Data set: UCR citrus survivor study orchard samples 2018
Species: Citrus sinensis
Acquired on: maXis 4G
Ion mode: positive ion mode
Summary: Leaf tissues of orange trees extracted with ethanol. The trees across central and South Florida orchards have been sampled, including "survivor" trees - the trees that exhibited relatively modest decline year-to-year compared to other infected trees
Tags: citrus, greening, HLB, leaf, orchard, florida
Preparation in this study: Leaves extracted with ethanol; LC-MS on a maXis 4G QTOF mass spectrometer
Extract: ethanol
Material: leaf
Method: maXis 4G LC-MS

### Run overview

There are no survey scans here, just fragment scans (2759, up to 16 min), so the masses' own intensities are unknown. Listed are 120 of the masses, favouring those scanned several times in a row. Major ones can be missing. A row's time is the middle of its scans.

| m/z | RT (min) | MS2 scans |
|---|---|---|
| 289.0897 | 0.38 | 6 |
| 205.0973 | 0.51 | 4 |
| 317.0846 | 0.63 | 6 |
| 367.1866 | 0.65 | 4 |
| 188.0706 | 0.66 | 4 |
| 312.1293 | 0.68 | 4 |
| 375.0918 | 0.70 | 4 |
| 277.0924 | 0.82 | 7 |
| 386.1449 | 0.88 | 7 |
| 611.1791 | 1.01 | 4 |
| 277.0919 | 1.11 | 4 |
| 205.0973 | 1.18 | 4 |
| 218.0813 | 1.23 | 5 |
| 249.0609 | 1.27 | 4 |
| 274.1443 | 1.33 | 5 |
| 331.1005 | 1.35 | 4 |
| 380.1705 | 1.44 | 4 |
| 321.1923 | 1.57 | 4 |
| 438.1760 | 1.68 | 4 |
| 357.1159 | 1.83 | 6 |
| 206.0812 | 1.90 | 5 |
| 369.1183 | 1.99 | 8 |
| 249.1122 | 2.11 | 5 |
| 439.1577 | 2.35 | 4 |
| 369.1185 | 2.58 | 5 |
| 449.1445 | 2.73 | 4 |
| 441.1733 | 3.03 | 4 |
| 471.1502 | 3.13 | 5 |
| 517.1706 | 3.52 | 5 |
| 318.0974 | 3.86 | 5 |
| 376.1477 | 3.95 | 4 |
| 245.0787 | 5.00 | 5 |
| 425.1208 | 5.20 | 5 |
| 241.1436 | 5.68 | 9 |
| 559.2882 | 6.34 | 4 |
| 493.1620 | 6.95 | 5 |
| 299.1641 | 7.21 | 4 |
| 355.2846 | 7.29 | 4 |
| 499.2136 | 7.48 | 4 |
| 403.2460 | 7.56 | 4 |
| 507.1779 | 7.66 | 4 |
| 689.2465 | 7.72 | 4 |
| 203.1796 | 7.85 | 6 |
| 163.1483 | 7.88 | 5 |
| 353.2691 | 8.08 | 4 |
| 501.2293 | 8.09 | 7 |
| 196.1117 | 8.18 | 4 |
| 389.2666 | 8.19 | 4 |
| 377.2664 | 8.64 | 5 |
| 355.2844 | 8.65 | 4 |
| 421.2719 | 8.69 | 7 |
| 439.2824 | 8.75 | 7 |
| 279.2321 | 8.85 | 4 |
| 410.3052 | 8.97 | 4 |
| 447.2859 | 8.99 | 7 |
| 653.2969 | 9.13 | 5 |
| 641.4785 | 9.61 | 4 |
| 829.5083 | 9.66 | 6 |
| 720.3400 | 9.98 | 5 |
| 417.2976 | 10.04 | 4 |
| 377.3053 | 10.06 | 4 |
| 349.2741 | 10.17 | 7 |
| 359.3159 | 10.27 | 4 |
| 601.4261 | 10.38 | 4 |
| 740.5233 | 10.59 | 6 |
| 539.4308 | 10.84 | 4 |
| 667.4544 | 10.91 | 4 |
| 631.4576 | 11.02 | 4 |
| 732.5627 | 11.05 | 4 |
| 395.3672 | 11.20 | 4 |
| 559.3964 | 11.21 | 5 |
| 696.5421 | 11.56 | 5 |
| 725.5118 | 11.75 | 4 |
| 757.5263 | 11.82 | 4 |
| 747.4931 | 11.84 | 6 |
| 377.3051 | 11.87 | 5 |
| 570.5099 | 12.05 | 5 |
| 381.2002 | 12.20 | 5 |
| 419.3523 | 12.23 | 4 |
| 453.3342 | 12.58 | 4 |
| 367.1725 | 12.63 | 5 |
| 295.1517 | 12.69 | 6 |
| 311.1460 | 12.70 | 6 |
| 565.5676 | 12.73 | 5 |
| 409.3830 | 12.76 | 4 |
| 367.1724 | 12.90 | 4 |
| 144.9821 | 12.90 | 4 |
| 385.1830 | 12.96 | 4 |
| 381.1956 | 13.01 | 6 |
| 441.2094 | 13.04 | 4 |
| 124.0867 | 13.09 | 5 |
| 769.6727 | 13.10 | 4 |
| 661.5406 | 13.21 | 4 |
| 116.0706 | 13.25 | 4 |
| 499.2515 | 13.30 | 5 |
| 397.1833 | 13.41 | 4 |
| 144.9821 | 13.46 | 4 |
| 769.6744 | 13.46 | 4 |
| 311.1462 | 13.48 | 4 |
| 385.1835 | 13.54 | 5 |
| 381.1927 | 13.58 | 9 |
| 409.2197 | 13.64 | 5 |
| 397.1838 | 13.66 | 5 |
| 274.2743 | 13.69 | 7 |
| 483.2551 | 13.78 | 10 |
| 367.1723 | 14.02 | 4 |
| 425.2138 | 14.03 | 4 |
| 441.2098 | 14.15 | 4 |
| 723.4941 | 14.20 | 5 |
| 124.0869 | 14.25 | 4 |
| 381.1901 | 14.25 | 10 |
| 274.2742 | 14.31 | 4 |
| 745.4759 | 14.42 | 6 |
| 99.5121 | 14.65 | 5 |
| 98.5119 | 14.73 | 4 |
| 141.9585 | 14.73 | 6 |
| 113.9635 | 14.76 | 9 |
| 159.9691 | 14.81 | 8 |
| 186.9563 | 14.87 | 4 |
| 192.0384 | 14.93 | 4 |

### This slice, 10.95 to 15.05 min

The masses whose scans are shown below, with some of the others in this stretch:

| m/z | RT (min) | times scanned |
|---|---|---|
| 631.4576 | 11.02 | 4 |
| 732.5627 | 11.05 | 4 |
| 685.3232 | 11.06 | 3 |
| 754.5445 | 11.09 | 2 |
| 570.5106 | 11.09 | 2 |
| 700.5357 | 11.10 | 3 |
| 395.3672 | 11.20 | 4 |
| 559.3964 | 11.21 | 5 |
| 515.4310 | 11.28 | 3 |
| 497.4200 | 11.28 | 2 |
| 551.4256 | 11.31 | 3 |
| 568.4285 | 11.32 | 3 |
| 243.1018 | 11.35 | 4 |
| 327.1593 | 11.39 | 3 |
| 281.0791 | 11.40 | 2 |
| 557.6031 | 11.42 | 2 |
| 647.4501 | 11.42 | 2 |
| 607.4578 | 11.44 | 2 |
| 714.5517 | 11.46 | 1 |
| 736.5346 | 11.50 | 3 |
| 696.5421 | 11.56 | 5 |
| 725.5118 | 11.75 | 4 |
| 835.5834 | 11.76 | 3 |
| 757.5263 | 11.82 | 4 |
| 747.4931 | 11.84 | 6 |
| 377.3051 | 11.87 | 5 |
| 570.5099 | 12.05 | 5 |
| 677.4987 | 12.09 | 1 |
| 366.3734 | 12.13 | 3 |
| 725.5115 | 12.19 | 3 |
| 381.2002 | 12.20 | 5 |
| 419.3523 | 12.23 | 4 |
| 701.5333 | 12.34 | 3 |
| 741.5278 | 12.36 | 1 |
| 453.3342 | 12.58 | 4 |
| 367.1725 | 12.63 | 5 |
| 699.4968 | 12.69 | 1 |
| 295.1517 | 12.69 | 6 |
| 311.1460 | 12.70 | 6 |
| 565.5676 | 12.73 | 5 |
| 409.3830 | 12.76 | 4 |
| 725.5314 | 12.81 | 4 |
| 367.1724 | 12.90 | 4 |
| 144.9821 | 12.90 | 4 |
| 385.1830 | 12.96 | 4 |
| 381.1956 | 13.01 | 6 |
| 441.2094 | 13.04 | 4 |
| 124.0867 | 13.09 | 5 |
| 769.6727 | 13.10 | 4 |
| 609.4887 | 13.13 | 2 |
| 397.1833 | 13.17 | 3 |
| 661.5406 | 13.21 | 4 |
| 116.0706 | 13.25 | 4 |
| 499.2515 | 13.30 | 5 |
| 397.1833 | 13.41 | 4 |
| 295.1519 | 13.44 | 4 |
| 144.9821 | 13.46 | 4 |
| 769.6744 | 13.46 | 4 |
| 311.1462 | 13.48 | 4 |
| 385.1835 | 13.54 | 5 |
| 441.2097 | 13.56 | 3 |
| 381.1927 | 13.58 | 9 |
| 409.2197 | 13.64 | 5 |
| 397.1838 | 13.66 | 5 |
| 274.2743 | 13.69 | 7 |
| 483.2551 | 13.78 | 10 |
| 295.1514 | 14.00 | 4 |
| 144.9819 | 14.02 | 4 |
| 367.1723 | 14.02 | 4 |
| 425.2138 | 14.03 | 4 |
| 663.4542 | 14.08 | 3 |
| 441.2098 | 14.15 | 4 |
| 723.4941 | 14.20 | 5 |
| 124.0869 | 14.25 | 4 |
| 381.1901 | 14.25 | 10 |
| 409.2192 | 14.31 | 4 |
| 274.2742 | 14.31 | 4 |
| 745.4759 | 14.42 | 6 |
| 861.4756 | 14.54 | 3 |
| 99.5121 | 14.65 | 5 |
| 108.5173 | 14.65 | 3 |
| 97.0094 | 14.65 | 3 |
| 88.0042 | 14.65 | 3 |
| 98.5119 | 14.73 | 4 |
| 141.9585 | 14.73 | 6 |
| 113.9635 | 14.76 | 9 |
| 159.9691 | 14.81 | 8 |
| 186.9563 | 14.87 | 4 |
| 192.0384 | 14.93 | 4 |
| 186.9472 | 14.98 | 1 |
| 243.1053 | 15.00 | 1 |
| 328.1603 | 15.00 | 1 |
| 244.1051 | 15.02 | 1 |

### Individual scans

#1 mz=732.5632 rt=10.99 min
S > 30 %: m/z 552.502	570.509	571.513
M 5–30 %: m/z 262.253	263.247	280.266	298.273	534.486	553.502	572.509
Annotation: Best ion formula, uncertain: C40H78NO10+. A better scan would help confirm this.

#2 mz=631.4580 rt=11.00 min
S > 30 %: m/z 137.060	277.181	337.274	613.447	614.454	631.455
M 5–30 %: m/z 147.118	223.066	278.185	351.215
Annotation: Best ion formula, uncertain: C38H63O7+.

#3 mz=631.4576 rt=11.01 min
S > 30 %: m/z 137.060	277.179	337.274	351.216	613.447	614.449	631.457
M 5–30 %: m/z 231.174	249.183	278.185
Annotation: Best ion formula, uncertain: C38H63O7+.

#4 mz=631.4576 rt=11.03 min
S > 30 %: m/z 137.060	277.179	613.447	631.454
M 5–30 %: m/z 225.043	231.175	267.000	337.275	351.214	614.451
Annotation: Fragments: 277.179 C17H25O3+, 137.060 C8H9O2+. Best ion formula, uncertain: C38H63O7+.

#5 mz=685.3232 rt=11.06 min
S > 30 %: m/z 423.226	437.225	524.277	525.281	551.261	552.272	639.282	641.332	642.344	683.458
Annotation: Best ion formula, uncertain: C37H49O12+. Another ion of the same compound would help confirm this.

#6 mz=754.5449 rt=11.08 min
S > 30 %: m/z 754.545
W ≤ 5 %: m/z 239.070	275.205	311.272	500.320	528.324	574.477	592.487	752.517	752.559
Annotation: Tentatively the lipid HexCer 34:1;O4 (C40H77NO10, [M+Na]+).

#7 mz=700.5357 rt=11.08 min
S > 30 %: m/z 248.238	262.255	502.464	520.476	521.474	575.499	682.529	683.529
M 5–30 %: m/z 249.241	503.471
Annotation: Composition C39H74NO9+; not identified further. A better scan would help confirm this.

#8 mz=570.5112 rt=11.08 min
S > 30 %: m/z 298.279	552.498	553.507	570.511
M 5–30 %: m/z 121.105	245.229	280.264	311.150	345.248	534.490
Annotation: Best ion formula, uncertain: C34H68NO5+. A better scan would help confirm this.

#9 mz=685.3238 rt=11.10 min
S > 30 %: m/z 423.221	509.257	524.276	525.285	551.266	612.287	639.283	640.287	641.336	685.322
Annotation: Best ion formula, uncertain: C37H49O12+. Another ion of the same compound would help confirm this.

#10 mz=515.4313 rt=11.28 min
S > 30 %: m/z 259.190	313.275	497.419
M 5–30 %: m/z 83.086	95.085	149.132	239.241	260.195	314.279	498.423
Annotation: Best ion formula, uncertain: C30H59O6+.

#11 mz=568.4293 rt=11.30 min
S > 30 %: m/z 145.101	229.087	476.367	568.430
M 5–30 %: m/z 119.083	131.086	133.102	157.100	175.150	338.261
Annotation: Low-mass fragments fit 145.101 C11H13+, 131.086 C10H11+.

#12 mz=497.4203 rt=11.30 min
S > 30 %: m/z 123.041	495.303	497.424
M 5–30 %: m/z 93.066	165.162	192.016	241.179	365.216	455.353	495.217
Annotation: Unassigned.

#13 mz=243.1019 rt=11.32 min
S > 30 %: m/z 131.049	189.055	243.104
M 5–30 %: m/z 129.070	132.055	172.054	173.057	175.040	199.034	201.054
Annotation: Mass differences fit C3H6 to 201.054, C5H8 to 175.040. Low-mass fragments fit 131.049 C9H7O+, 129.070 C10H9+.

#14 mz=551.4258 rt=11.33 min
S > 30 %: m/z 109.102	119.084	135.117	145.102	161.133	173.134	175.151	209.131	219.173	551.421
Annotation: Low-mass fragments fit 161.133 C12H17+, 135.117 C10H15+.

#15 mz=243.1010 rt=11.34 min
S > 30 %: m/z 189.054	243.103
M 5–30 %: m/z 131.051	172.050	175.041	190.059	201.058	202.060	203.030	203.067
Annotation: Unassigned.

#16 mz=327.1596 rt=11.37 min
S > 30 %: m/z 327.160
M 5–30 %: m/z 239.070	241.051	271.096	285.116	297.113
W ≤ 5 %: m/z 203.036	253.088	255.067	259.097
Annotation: Composition C20H23O4+; not identified further. A better scan would help confirm this.

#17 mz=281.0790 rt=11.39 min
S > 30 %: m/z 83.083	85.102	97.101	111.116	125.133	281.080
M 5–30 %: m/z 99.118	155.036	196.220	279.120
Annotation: Low-mass fragments fit 125.133 C9H17+, 111.116 C8H15+, 85.102 C6H13+.

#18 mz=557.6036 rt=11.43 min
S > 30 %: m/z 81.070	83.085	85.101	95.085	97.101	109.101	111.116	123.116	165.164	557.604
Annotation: Best ion formula, uncertain: C40H77+.

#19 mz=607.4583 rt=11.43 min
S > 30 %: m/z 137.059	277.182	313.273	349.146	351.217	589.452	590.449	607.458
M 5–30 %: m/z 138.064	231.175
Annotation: Composition C36H63O7+; not identified further. A better scan would help confirm this.

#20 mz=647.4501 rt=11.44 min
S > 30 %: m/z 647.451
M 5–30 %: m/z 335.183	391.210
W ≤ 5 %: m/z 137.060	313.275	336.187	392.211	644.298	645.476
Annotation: Ion C36H64NaO8+, likely [M+Na]+ of C36H64O8; structure open.

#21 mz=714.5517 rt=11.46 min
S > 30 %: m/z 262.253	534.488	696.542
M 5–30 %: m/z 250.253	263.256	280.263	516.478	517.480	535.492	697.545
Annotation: Tentatively the lipid HexCer 34:2;O3 (C40H75NO9, [M+H]+).

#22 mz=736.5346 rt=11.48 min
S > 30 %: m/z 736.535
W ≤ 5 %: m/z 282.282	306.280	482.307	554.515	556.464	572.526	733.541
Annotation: Elutes with scan 21, and the two masses fit one molecule, C40H75NO9, as [M+H]+ there and [M+Na]+ here. The ion is then C40H75NNaO9+.

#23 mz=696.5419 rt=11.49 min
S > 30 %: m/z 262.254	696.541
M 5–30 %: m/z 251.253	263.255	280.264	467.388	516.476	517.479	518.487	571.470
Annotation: Composition C40H74NO8+; not identified further.

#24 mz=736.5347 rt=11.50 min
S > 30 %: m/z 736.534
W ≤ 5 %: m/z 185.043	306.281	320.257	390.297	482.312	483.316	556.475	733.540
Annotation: Comes out with scan 21, and the two masses fit one molecule, C40H75NO9, as [M+H]+ there and [M+Na]+ here. The ion is then C40H75NNaO9+.

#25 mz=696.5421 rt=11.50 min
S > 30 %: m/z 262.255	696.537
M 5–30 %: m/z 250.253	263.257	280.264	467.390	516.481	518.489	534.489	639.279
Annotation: Composition C40H74NO8+; not identified further.

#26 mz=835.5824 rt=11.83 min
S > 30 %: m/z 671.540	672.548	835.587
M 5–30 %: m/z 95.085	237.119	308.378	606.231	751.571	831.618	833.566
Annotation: Low-mass fragments fit 95.085 C7H11+.

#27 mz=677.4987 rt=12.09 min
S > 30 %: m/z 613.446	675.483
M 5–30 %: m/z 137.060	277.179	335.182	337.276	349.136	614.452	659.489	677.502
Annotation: Best ion formula, uncertain: C40H69O8+. Another ion of the same compound would help confirm this.

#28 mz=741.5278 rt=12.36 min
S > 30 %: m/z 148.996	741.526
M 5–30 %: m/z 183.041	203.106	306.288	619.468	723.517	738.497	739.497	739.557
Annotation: Mass differences fit H2O to 723.517.

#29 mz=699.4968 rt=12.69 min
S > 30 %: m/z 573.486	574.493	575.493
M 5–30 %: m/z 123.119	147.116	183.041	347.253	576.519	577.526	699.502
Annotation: Composition C39H72O8P+; not identified further. Class: Glycerophospholipids.
Ranked candidates for C39H71O8P [M+H]+: CCCCC=CCC=CCCCCCCCC(=O)OC(COC(=O)CCCCCCCC=CCCCCCCC)COP(=O)(O)OCC, p=14% | CCC=CCC=CCC=CCCCCCCCC(=O)OC(COC(=O)CCCCCCCCCCCCCCC)COP(=O)(O)OCC, p=11% | CCC=CCC=CCC=CCCCCCCCCCC(=O)OC(COC(=O)CCCCCCCCCCCCC)COP(=O)(O)OCC, p=8% | CCCC=CCCCCCCCC(=O)OCC(COP(=O)(O)OCC)OC(=O)CCCCCCCCCC=CCC=CCCCCCC, p=8% | CCCCCC=CCC=CCCCCCCCC(=O)OC(COC(=O)CCCCCCCC=CCCCCCC)COP(=O)(O)OCC, p=7% | something else, p=52%

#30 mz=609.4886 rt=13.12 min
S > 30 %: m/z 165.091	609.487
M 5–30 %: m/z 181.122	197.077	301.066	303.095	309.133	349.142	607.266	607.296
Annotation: Best ion formula, uncertain: C40H65O4+.

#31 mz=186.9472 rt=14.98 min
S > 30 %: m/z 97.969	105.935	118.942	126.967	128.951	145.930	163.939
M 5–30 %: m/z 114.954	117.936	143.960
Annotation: Likely inorganic or metal-containing ion.

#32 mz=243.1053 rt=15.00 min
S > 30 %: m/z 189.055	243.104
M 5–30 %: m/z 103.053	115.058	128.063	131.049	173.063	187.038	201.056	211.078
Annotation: Mass differences fit CH4O to 211.078.

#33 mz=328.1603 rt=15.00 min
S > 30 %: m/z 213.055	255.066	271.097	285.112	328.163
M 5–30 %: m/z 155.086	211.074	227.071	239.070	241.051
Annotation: No annotation.

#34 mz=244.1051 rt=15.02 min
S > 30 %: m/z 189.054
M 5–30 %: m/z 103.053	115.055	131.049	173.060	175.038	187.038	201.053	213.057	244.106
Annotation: Composition C15H15O3+; not identified further. The selected precursor is its M+1 isotope peak.

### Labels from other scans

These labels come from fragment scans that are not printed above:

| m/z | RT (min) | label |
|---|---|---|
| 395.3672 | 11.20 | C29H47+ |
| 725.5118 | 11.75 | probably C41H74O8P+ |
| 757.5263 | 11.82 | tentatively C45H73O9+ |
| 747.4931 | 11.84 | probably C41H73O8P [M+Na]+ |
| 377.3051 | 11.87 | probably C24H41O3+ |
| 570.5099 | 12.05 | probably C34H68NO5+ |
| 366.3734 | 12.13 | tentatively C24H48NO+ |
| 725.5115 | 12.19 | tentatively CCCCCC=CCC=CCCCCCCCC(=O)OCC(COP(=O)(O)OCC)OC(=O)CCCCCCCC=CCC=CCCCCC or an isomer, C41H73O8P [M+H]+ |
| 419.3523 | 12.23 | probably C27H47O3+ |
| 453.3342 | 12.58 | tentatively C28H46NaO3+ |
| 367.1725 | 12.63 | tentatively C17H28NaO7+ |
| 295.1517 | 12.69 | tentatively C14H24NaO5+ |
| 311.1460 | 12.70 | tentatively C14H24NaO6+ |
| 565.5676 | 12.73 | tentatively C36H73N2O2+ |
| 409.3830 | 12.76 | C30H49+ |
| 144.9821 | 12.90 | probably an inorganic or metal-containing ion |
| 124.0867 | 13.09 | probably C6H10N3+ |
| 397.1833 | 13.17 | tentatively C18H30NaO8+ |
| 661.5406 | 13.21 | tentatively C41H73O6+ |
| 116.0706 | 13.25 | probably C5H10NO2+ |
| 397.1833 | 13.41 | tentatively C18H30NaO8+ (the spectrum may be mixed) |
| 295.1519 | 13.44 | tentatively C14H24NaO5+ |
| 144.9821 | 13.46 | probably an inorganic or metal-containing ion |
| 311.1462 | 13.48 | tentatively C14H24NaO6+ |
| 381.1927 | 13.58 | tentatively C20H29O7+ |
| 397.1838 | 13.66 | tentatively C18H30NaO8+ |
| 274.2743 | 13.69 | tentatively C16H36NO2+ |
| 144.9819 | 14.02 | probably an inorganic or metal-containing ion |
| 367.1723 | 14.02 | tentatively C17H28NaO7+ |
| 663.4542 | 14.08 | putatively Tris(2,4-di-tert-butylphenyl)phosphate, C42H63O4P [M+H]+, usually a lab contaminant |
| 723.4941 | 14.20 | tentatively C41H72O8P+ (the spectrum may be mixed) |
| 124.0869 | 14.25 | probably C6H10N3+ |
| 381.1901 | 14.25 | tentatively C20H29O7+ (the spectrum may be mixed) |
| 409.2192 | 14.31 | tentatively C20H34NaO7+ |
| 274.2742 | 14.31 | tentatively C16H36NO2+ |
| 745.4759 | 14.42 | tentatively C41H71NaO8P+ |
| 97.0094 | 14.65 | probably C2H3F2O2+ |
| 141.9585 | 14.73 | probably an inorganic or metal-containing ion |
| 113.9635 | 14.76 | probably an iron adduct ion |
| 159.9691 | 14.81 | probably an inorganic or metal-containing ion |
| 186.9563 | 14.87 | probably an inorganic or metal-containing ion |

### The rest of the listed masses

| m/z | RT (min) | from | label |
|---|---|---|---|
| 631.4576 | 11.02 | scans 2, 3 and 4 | tentatively C38H63O7+ |
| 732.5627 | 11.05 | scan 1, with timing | probably [M+H]+ of the molecule that gives 754.5445 (tentatively HexCer 34:1;O4) |
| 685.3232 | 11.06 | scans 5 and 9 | tentatively C37H49O12+ |
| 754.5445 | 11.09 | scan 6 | tentatively HexCer 34:1;O4, C40H77NO10 [M+Na]+ |
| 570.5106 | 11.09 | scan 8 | tentatively C34H68NO5+ |
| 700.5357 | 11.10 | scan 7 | probably C39H74NO9+ |
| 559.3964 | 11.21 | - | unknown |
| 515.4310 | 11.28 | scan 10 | tentatively C30H59O6+ |
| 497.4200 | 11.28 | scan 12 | unknown |
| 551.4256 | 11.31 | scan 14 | unknown |
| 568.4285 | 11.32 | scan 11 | unknown |
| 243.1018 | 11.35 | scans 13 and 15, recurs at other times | unknown (perhaps background, or a peak's tail) |
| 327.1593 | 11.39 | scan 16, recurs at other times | probably C20H23O4+ (perhaps background, or a peak's tail) |
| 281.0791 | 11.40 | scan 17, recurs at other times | unknown (perhaps background, or a peak's tail) |
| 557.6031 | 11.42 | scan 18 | tentatively C40H77+ |
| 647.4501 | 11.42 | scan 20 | probably C36H64O8 [M+Na]+ |
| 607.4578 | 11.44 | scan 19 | probably C36H63O7+ |
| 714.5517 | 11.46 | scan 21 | tentatively HexCer 34:2;O3, C40H75NO9 [M+H]+ |
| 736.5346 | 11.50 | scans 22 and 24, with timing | probably [M+Na]+ of the molecule that gives 714.5517 (tentatively HexCer 34:2;O3) |
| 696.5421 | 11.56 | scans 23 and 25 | probably C40H74NO8+ |
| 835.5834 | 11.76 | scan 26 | unknown |
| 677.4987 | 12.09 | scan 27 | tentatively C40H69O8+ |
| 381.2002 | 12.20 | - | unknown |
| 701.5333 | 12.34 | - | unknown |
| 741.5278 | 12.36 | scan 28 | unknown |
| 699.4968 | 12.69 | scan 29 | C39H72O8P+ |
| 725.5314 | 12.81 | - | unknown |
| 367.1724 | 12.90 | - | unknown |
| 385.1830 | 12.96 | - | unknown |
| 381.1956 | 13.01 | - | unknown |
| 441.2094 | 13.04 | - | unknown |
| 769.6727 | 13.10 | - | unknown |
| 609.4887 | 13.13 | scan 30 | tentatively C40H65O4+ |
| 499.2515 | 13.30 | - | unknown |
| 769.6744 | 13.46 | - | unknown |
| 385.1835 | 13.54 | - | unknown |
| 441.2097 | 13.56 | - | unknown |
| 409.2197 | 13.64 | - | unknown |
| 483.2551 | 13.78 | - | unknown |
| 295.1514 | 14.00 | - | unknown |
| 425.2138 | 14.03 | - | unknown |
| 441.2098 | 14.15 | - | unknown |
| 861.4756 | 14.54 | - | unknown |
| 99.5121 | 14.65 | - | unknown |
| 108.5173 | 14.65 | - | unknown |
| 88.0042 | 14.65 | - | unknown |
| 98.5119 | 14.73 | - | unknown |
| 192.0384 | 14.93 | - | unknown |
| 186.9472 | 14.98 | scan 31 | probably an inorganic or metal-containing ion |
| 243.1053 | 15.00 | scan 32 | unknown |
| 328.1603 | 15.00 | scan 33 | unknown |
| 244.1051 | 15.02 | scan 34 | perhaps an isotope peak of C15H15O3+ |

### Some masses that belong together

- At 11.09 min, 2 masses probably come from one molecule, tentatively HexCer 34:1;O4 (C40H77NO10): 754.5445 [M+Na]+ and 732.5627 [M+H]+.
- At 11.46 min, 2 masses probably come from one molecule, tentatively HexCer 34:2;O3 (C40H75NO9): 714.5517 [M+H]+ and 736.5346 [M+Na]+.